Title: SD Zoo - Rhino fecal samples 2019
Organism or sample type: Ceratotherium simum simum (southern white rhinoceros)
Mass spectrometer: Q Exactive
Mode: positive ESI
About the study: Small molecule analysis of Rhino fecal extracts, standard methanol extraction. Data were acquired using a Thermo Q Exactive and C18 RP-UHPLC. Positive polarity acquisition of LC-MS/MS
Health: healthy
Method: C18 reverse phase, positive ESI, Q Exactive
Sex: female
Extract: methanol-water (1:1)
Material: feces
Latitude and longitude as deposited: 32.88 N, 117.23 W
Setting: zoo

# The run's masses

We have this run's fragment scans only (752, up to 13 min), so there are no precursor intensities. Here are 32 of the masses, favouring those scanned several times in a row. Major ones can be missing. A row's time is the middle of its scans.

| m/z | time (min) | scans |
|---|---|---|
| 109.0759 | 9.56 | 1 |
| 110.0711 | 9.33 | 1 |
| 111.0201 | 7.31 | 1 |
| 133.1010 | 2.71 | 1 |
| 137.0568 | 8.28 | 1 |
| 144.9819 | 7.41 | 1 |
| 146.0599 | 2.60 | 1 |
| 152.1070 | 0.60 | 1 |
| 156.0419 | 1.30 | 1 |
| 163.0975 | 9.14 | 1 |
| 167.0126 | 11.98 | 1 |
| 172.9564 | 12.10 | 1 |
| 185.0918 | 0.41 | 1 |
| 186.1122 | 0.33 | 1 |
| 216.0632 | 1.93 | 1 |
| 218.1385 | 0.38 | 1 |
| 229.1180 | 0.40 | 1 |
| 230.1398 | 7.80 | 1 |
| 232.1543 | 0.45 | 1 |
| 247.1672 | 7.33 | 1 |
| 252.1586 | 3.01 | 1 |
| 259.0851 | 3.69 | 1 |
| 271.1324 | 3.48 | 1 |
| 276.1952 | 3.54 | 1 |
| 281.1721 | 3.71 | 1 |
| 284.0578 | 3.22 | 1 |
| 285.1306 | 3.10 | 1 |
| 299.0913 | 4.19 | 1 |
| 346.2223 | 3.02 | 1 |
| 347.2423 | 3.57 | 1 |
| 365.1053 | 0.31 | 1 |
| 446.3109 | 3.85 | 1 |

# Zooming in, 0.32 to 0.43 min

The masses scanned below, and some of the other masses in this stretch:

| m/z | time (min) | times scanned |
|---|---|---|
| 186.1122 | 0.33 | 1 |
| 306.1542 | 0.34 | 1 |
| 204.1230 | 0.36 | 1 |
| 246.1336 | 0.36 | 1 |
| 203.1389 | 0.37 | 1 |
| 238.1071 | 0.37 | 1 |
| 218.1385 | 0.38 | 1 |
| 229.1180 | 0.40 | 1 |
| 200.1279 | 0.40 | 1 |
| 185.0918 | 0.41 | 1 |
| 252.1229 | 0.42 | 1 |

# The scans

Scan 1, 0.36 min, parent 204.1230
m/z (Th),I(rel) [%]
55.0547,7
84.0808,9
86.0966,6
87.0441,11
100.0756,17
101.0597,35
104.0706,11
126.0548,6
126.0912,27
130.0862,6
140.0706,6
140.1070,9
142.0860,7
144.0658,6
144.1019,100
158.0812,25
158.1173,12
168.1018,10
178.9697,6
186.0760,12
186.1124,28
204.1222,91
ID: Ion formula C9H18NO4+; adduct and structure open.
Annotated peaks:
m/z 55.0547 C4H7+ loss of C5H11NO4
m/z 84.0808 C5H10N+ loss of C4H8O4
m/z 86.0966 C5H12N+ loss of C4H6O4
m/z 87.0441 C4H7O2+ loss of C5H11NO2
m/z 100.0756 C5H10NO+ loss of C4H8O3
m/z 101.0597 C5H9O2+ loss of C4H9NO2
m/z 104.0706 C4H10NO2+ loss of C5H8O2
m/z 126.0548 C6H8NO2+
m/z 126.0912 C7H12NO+ loss of C2H6O3
m/z 130.0862 C6H12NO2+ loss of C3H6O2
m/z 140.0706 C7H10NO2+
m/z 140.1070 C8H14NO+ loss of CH2O2 + H2O
m/z 142.0860 C7H12NO2+ loss of C2H6O2
m/z 144.0658 C6H10NO3+ loss of C3H8O
m/z 144.1019 C7H14NO2+ loss of C2H4O2
m/z 158.0812 C7H12NO3+ loss of C2H6O
m/z 158.1173 C8H16NO2+ loss of CH2O2
m/z 168.1018 C9H14NO2+ loss of 2 H2O
m/z 186.1124 C9H16NO3+ loss of H2O
m/z 204.1222 C9H18NO4+ precursor

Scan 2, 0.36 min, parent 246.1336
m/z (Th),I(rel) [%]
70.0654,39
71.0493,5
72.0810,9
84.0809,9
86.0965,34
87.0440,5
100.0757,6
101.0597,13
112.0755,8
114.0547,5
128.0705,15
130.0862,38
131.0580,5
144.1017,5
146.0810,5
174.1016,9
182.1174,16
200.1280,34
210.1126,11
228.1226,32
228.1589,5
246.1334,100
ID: Likely formula C11H19NO5 ([M+H]+, ion C11H20NO5+). Class: Carboxylic acids and derivatives.
Annotated peaks:
m/z 70.0654 C4H8N+ loss of C7H12O5
m/z 71.0493 C4H7O+ loss of C7H13NO4
m/z 72.0810 C4H10N+ loss of C7H10O5
m/z 84.0809 C5H10N+ loss of C6H10O5
m/z 86.0965 C5H12N+ loss of C6H8O5
m/z 87.0440 C4H7O2+ loss of C7H13NO3
m/z 100.0757 C5H10NO+ loss of C6H10O4
m/z 101.0597 C5H9O2+ loss of C6H11NO3
m/z 112.0755 C6H10NO+ loss of C5H10O4
m/z 114.0547 C5H8NO2+ loss of C6H12O3
m/z 128.0705 C6H10NO2+ loss of C5H10O3
m/z 130.0862 C6H12NO2+ loss of C5H8O3
m/z 144.1017 C7H14NO2+ loss of C4H6O3
m/z 146.0810 C6H12NO3+ loss of C5H8O2
m/z 182.1174 C10H16NO2+ loss of CH2O2 + H2O
m/z 200.1280 C10H18NO3+ loss of CH2O2
m/z 210.1126 C11H16NO3+ loss of 2 H2O
m/z 228.1226 C11H18NO4+ loss of H2O
m/z 246.1334 C11H20NO5+ precursor

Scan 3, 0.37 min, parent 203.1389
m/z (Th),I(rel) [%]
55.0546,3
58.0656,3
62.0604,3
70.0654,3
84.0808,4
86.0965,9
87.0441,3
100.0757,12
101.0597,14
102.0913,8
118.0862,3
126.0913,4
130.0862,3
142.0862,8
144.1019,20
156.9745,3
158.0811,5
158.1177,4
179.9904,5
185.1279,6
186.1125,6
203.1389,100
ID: Ion formula C9H19N2O3+; adduct and structure open.
Annotated peaks:
m/z 55.0546 C4H7+ loss of C5H12N2O3
m/z 58.0656 C3H8N+ loss of C6H11NO3
m/z 62.0604 C2H8NO+ loss of C7H11NO2
m/z 70.0654 C4H8N+ loss of C5H11NO3
m/z 84.0808 C5H10N+ loss of C4H9NO3
m/z 86.0965 C5H12N+ loss of C4H7NO3
m/z 87.0441 C4H7O2+ loss of C5H12N2O
m/z 100.0757 C5H10NO+ loss of C4H9NO2
m/z 101.0597 C5H9O2+ loss of C4H10N2O
m/z 102.0913 C5H12NO+ loss of C4H7NO2
m/z 118.0862 C5H12NO2+ loss of C4H7NO
m/z 126.0913 C7H12NO+ loss of C2H7NO2
m/z 130.0862 C6H12NO2+ loss of C3H7NO
m/z 142.0862 C7H12NO2+ loss of C2H7NO
m/z 144.1019 C7H14NO2+ loss of C2H5NO
m/z 158.0811 C7H12NO3+ loss of C2H7N
m/z 158.1177 C8H16NO2+ loss of CH3NO
m/z 185.1279 C9H17N2O2+ loss of H2O
m/z 186.1125 C9H16NO3+ loss of NH3
m/z 203.1389 C9H19N2O3+ precursor

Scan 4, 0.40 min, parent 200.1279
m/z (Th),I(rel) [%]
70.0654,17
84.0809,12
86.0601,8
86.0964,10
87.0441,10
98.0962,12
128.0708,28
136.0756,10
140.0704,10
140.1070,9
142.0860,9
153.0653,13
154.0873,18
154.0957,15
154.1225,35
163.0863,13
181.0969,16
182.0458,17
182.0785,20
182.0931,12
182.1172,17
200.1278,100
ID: Ion formula C10H18NO3+; adduct and structure open.
Annotated peaks:
m/z 70.0654 C4H8N+ loss of C6H10O3
m/z 84.0809 C5H10N+ loss of C5H8O3
m/z 86.0601 C4H8NO+ loss of C6H10O2
m/z 86.0964 C5H12N+ loss of C5H6O3
m/z 87.0441 C4H7O2+ loss of C6H11NO
m/z 98.0962 C6H12N+ loss of C4H6O3
m/z 128.0708 C6H10NO2+ loss of C4H8O
m/z 136.0756 C8H10NO+
m/z 140.0704 C7H10NO2+ loss of C3H8O
m/z 140.1070 C8H14NO+ loss of C2H4O2
m/z 142.0860 C7H12NO2+ loss of C3H6O
m/z 154.1225 C9H16NO+ loss of CH2O2
m/z 182.0931 C10H14O3+•
m/z 182.1172 C10H16NO2+ loss of H2O
m/z 200.1278 C10H18NO3+ precursor

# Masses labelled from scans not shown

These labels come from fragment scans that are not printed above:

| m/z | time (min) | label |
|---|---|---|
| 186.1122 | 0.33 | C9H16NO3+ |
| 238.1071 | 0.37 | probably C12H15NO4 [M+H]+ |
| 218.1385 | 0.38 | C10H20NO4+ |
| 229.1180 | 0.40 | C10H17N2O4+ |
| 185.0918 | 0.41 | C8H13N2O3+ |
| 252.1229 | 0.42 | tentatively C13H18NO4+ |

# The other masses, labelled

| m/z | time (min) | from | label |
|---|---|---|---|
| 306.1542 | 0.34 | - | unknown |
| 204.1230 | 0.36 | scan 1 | C9H18NO4+ |
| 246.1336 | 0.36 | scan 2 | probably C11H19NO5 [M+H]+ |
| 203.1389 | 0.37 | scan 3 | C9H19N2O3+ |
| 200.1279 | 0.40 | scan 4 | C10H18NO3+ |